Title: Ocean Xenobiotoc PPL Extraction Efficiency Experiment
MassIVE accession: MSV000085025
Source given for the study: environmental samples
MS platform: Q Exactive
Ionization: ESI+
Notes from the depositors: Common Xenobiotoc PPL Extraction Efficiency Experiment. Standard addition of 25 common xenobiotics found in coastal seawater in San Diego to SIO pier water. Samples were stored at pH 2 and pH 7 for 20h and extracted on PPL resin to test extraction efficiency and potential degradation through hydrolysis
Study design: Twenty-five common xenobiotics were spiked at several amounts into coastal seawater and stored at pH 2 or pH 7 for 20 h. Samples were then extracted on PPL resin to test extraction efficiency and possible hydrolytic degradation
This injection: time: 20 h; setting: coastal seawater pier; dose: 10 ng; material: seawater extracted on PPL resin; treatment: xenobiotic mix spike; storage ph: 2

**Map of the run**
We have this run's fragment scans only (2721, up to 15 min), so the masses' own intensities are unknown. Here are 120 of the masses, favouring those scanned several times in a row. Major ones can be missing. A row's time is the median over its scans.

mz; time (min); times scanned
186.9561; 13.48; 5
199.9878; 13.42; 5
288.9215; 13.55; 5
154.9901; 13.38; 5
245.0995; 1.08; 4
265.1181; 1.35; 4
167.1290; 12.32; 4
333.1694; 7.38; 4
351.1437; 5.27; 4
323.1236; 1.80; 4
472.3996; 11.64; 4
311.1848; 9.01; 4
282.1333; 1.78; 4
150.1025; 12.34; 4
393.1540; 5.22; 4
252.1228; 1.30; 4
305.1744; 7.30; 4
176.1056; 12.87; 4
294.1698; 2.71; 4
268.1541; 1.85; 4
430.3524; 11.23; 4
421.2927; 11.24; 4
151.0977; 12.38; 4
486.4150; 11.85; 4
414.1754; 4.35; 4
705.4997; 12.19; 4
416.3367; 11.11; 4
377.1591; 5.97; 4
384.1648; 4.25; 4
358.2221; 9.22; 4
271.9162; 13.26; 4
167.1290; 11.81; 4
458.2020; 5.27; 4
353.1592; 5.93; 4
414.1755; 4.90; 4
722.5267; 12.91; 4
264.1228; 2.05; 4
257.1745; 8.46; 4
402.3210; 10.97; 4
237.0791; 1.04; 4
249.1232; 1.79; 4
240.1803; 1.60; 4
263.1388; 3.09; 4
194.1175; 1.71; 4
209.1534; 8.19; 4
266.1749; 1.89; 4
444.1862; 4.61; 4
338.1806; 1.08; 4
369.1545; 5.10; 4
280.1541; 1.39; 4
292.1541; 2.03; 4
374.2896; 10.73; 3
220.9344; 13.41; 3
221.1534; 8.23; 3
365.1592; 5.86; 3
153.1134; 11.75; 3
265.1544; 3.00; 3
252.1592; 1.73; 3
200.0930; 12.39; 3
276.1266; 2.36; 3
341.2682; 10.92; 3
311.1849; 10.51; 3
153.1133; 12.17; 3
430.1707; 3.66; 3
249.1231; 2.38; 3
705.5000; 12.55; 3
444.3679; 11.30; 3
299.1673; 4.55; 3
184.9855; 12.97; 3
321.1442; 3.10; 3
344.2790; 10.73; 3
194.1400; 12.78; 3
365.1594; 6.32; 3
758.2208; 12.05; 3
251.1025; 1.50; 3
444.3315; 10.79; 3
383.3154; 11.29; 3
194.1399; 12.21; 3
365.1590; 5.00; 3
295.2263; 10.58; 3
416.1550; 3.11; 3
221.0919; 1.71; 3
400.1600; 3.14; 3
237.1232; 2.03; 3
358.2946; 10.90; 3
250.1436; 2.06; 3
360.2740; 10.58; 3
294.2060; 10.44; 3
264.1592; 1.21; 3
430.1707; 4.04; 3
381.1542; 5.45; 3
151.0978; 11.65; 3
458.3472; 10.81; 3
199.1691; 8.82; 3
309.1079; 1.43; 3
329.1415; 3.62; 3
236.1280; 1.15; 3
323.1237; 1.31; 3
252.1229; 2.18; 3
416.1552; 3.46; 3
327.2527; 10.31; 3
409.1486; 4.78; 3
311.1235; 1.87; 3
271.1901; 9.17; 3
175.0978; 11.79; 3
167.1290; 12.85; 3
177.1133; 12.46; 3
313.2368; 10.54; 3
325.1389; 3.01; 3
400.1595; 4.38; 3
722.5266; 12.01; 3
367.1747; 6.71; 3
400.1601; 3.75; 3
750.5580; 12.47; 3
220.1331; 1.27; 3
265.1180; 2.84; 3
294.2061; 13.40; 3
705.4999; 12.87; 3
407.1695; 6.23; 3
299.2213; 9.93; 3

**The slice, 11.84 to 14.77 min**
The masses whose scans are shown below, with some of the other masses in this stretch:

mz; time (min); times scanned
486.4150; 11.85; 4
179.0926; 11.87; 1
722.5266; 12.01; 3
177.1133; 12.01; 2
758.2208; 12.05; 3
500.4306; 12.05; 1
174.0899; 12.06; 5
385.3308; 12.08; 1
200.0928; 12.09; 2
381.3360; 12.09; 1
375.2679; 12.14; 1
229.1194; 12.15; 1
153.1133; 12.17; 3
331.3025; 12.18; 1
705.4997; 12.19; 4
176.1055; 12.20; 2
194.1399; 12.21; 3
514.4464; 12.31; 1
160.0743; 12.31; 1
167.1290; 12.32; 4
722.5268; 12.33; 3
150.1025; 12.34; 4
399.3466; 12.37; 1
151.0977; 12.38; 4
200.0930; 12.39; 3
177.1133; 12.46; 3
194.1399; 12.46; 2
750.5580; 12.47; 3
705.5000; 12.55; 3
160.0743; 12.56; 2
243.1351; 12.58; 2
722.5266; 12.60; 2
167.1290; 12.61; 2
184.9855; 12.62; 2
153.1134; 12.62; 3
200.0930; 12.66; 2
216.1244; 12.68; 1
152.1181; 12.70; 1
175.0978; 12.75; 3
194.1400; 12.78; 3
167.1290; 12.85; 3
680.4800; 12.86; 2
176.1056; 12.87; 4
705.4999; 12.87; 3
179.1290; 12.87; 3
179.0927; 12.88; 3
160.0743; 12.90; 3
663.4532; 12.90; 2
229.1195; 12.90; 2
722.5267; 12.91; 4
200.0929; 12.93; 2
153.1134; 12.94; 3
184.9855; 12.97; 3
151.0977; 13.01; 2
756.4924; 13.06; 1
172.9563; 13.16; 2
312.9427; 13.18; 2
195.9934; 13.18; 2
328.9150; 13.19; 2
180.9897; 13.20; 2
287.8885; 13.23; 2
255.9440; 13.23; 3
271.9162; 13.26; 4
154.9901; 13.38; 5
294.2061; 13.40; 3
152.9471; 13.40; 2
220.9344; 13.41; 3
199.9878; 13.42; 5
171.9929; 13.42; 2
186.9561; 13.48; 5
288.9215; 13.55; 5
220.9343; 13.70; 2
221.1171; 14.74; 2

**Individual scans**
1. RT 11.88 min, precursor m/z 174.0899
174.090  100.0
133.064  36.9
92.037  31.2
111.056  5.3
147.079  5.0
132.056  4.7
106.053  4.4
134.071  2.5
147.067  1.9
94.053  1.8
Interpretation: Losses from the precursor: HCN to 147.079. Low-mass fragments fit 147.067 C7H7N4+, 134.071 C7H8N3+, 132.056 C7H6N3+.

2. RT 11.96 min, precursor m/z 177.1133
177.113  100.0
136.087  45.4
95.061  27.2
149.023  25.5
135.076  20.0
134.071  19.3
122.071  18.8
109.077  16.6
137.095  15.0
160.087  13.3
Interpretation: Composition C9H13N4+; not identified further.

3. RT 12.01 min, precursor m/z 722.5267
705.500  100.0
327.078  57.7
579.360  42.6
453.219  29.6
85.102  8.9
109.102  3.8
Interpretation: Assigned product ions: 705.500 C45H70O4P+, 579.360 C36H52O4P+, 453.219 C27H34O4P+, 85.102 C6H13+. Tentative composition C45H73NO4P+.
Ranked candidates for C45H69O4P [M+NH4]+:
tris(4-nonylphenyl) phosphate, CCCCCCCCCc1ccc(OP(=O)(Oc2ccc(CCCCCCCCC)cc2)Oc2ccc(CCCCCCCCC)cc2)cc1 20%
tris(2-nonylphenyl) phosphate, CCCCCCCCCc1ccccc1OP(=O)(Oc1ccccc1CCCCCCCCC)Oc1ccccc1CCCCCCCCC 5%
(3-nonylphenyl) bis(4-nonylphenyl) phosphate, CCCCCCCCCc1ccc(OP(=O)(Oc2ccc(CCCCCCCCC)cc2)Oc2cccc(CCCCCCCCC)c2)cc1 3%
CC(C)CCCCCCc1ccc(OP(=O)(Oc2ccc(CCCCCCC(C)C)cc2)Oc2ccc(CCCCCCC(C)C)cc2)cc1 (in silico) 3%
other 69%

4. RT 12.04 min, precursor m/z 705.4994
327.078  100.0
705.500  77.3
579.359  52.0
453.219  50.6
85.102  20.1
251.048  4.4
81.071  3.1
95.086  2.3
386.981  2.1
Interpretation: Tentative composition C45H70O4P+.

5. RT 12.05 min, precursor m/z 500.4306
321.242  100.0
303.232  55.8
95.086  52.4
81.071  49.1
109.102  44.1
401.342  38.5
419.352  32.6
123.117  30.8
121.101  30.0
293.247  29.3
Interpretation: C29H58NO5+; most likely C29H54O5 as [M+NH4]+. No structure assigned. This scan alone may not settle the call.

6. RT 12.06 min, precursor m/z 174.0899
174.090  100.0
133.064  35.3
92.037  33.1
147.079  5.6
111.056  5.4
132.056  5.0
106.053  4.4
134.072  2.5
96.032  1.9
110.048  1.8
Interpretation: Losses from the precursor: HCN to 147.079. Low-mass fragments fit 134.072 C7H8N3+, 132.056 C7H6N3+.

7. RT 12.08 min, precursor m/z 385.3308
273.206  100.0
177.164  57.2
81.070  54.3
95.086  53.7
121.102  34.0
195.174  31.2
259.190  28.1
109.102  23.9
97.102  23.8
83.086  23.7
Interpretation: Assigned product ions: 273.206 C15H29O4+, 177.164 C13H21+. C23H45O4+; most likely C23H44O4 as [M+H]+. No structure assigned. Likely class: Fatty Acyls.

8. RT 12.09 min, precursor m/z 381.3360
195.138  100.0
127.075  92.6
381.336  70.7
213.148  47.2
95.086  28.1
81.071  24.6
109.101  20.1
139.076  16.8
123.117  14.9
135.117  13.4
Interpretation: Composition C24H45O3+; not identified further.

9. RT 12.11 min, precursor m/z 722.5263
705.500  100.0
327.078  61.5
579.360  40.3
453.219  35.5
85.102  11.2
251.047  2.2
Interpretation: Tentative composition C45H73NO4P+.
Ranked candidates for C45H69O4P [M+NH4]+:
tris(4-nonylphenyl) phosphate, CCCCCCCCCc1ccc(OP(=O)(Oc2ccc(CCCCCCCCC)cc2)Oc2ccc(CCCCCCCCC)cc2)cc1 20%
tris(2-nonylphenyl) phosphate, CCCCCCCCCc1ccccc1OP(=O)(Oc1ccccc1CCCCCCCCC)Oc1ccccc1CCCCCCCCC 5%
(3-nonylphenyl) bis(4-nonylphenyl) phosphate, CCCCCCCCCc1ccc(OP(=O)(Oc2ccc(CCCCCCCCC)cc2)Oc2cccc(CCCCCCCCC)c2)cc1 3%
CC(C)CCCCCCc1ccc(OP(=O)(Oc2ccc(CCCCCCC(C)C)cc2)Oc2ccc(CCCCCCC(C)C)cc2)cc1 (in silico) 3%
other 69%

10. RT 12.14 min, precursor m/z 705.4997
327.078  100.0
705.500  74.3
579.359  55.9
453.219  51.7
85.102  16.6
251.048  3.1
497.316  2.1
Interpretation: Tentative composition C45H70O4P+.

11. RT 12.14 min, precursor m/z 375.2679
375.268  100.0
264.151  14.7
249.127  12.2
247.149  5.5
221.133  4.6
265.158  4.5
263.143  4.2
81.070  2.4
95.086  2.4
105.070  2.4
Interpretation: Tentative composition C27H35O+.

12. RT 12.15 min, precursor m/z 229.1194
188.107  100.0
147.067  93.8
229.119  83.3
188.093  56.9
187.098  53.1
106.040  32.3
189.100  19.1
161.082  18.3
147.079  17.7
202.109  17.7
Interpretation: Losses from the precursor: HCN to 202.109. Tentative composition C11H13N6+.

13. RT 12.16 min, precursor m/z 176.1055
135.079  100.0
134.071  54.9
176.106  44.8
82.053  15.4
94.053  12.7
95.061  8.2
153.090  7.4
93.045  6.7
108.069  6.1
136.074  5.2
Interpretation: Low-mass fragments fit 134.071 C7H8N3+.

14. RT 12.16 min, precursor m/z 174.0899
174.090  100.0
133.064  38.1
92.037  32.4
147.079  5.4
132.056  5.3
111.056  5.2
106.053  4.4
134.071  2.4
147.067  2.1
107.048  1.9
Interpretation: Losses from the precursor: HCN to 147.079. Low-mass fragments fit 147.067 C7H7N4+, 134.071 C7H8N3+, 132.056 C7H6N3+.

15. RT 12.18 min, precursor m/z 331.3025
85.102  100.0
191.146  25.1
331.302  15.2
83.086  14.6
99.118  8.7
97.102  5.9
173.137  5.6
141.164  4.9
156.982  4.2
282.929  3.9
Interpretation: C20H43OS+; most likely C20H42OS as [M+H]+. No structure assigned.
Ranked candidates for C20H42OS [M+H]+:
1-decylsulfinyldecane, CCCCCCCCCCS(=O)CCCCCCCCCC 8%
CC(C)CCCC(C)CCS(=O)CCC(C)CCCC(C)C (in silico) 5%
other 87%

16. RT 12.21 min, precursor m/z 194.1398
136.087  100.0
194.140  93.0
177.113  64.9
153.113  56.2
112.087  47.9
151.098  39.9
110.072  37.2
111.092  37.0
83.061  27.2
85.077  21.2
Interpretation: Assigned ions: 153.113 C7H13N4+, 151.098 C7H11N4+, 136.087 C7H10N3+, 112.087 C5H10N3+. Composition C9H16N5+; not identified further.

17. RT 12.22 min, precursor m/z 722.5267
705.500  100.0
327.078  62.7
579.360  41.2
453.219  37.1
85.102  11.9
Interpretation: Tentative composition C45H73NO4P+.
Ranked candidates for C45H69O4P [M+NH4]+:
tris(4-nonylphenyl) phosphate, CCCCCCCCCc1ccc(OP(=O)(Oc2ccc(CCCCCCCCC)cc2)Oc2ccc(CCCCCCCCC)cc2)cc1 20%
tris(2-nonylphenyl) phosphate, CCCCCCCCCc1ccccc1OP(=O)(Oc1ccccc1CCCCCCCCC)Oc1ccccc1CCCCCCCCC 5%
(3-nonylphenyl) bis(4-nonylphenyl) phosphate, CCCCCCCCCc1ccc(OP(=O)(Oc2ccc(CCCCCCCCC)cc2)Oc2cccc(CCCCCCCCC)c2)cc1 3%
CC(C)CCCCCCc1ccc(OP(=O)(Oc2ccc(CCCCCCC(C)C)cc2)Oc2ccc(CCCCCCC(C)C)cc2)cc1 (in silico) 3%
other 69%

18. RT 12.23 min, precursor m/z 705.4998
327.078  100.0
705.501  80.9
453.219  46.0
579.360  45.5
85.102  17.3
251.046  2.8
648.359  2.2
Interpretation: Tentative composition C45H70O4P+.

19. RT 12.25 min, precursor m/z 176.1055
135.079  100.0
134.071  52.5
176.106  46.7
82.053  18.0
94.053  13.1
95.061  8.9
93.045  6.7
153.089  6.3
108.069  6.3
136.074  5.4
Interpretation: Low-mass fragments fit 134.071 C7H8N3+.

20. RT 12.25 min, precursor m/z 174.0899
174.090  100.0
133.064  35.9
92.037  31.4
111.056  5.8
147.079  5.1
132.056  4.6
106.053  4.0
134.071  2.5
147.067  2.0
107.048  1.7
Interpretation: Losses from the precursor: HCN to 147.079. Low-mass fragments fit 147.067 C7H7N4+, 134.071 C7H8N3+, 132.056 C7H6N3+.

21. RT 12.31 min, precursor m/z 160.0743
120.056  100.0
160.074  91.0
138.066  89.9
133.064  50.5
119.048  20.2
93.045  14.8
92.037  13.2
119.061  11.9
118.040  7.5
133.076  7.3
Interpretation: Losses from the precursor: HCN to 133.064. Low-mass fragments fit 120.056 C6H6N3+, 119.061 C7H7N2+, 118.040 C6H4N3+, 93.045 C5H5N2+.

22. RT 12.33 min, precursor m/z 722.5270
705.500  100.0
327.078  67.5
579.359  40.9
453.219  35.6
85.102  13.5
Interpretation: Tentative composition C45H73NO4P+.
Ranked candidates for C45H69O4P [M+NH4]+:
tris(4-nonylphenyl) phosphate, CCCCCCCCCc1ccc(OP(=O)(Oc2ccc(CCCCCCCCC)cc2)Oc2ccc(CCCCCCCCC)cc2)cc1 20%
tris(2-nonylphenyl) phosphate, CCCCCCCCCc1ccccc1OP(=O)(Oc1ccccc1CCCCCCCCC)Oc1ccccc1CCCCCCCCC 5%
(3-nonylphenyl) bis(4-nonylphenyl) phosphate, CCCCCCCCCc1ccc(OP(=O)(Oc2ccc(CCCCCCCCC)cc2)Oc2cccc(CCCCCCCCC)c2)cc1 3%
CC(C)CCCCCCc1ccc(OP(=O)(Oc2ccc(CCCCCCC(C)C)cc2)Oc2ccc(CCCCCCC(C)C)cc2)cc1 (in silico) 3%
other 69%

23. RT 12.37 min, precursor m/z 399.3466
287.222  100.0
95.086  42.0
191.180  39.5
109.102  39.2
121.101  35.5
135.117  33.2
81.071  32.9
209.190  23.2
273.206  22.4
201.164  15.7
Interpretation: C24H47O4+; most likely C24H46O4 as [M+H]+. No structure assigned. Likely class: Fatty Acyls.

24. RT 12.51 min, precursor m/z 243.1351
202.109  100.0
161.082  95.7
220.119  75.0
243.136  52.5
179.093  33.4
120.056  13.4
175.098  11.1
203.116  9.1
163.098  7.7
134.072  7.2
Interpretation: Composition C12H15N6+; not identified further. Another ion of the same compound would help confirm this.

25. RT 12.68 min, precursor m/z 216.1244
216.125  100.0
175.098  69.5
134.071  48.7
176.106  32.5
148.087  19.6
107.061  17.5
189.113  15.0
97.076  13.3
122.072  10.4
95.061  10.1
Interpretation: Composition C11H14N5+; not identified further.

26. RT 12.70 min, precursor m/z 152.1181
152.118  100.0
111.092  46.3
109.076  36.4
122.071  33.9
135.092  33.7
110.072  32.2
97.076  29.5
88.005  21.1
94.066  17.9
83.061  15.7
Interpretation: Fragments: 135.092 C8H11N2+, 122.071 C6H8N3+, 111.092 C6H11N2+, 109.076 C6H9N2+. Composition C8H14N3+; not identified further.

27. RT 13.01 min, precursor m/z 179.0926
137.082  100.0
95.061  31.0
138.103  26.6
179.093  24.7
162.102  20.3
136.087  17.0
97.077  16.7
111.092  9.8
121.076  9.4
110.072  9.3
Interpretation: Peaks explained: 137.082 C6H9N4+, 95.061 C5H7N2+. Composition C8H11N4O+; not identified further.

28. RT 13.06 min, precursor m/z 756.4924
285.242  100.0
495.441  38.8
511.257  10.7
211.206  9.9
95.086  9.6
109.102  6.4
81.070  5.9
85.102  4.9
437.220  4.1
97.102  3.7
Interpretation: Lipid: SQDG 14:0_14:0 (C37H70O12S, [M+NH4]+).

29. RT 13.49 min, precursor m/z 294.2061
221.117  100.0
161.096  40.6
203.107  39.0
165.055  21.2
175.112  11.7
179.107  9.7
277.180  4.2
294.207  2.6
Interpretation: Composition C17H28NO3+; not identified further. Likely class: Benzene and substituted derivatives.

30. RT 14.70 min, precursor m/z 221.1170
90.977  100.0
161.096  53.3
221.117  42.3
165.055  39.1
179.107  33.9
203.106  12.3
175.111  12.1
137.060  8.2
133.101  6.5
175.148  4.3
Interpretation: Losses from the precursor: H2O to 203.106, C2H2O to 179.107, C4H8 to 165.055, C2H4O2 to 161.096. Composition C13H17O3+; not identified further.

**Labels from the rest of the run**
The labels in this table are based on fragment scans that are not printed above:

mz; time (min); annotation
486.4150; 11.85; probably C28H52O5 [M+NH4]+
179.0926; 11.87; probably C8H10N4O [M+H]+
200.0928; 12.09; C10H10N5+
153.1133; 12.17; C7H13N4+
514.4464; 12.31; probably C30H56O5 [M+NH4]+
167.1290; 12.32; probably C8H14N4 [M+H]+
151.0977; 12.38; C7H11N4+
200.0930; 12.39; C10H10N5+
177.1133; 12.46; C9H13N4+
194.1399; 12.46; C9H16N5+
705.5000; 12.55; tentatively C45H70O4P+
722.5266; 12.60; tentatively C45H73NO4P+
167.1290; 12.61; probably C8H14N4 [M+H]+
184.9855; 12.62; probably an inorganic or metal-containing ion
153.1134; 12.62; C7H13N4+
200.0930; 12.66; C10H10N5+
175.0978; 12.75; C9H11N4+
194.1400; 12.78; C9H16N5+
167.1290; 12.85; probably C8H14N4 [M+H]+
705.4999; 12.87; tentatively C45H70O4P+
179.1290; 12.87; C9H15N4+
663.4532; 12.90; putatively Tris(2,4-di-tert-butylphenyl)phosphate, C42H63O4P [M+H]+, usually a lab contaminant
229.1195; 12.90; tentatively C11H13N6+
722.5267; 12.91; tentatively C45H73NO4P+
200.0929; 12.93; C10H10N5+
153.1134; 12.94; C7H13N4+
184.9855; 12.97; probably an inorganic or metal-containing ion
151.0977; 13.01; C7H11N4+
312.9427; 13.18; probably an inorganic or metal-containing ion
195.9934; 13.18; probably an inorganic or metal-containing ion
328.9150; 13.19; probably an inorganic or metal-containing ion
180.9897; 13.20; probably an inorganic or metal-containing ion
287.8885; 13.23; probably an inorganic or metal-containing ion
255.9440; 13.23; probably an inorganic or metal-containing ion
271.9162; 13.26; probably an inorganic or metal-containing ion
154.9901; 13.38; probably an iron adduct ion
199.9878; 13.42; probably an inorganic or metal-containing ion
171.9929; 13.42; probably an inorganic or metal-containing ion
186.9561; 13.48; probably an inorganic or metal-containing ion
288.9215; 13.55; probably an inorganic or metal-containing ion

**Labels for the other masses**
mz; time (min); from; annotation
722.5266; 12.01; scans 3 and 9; tentatively C45H73NO4P+
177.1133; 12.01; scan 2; C9H13N4+
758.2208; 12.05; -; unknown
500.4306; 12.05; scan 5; probably C29H54O5 [M+NH4]+
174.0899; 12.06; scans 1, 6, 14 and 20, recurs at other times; unknown (perhaps background, or a peak's tail)
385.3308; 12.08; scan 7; probably C23H44O4 [M+H]+
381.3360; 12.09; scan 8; C24H45O3+
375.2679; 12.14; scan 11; tentatively C27H35O+
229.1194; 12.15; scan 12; tentatively C11H13N6+
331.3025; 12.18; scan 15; probably C20H42OS [M+H]+
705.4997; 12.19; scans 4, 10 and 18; tentatively C45H70O4P+
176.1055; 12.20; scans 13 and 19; unknown
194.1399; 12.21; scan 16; C9H16N5+
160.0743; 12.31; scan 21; unknown
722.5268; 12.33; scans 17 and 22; tentatively C45H73NO4P+
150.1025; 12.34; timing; probably [M+H-NH3]+ of the molecule that gives 167.1290 (C8H14N4)
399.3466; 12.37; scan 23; probably C24H46O4 [M+H]+
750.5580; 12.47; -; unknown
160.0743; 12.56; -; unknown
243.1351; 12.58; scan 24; probably C12H15N6+
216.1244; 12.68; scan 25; C11H14N5+
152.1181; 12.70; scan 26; C8H14N3+
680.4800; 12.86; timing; probably [M+NH4]+ of the molecule that gives 663.4532 (putatively Tris(2,4-di-tert-butylphenyl)phosphate), usually a lab contaminant
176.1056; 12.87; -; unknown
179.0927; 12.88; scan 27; C8H11N4O+
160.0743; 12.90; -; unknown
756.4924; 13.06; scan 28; SQDG 14:0_14:0, C37H70O12S [M+NH4]+
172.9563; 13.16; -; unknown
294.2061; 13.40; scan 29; C17H28NO3+
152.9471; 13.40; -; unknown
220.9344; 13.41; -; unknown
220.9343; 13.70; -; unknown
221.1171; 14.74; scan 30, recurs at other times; C13H17O3+ (perhaps background, or a peak's tail)

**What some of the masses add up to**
- At 12.32 min, 2 masses probably come from one molecule, C8H14N4: 167.1290 [M+H]+ and 150.1025 [M+H-NH3]+.
- At 12.90 min, 2 masses probably come from one molecule, putatively Tris(2,4-di-tert-butylphenyl)phosphate (C42H63O4P), usually a lab contaminant: 663.4532 [M+H]+ and 680.4800 [M+NH4]+.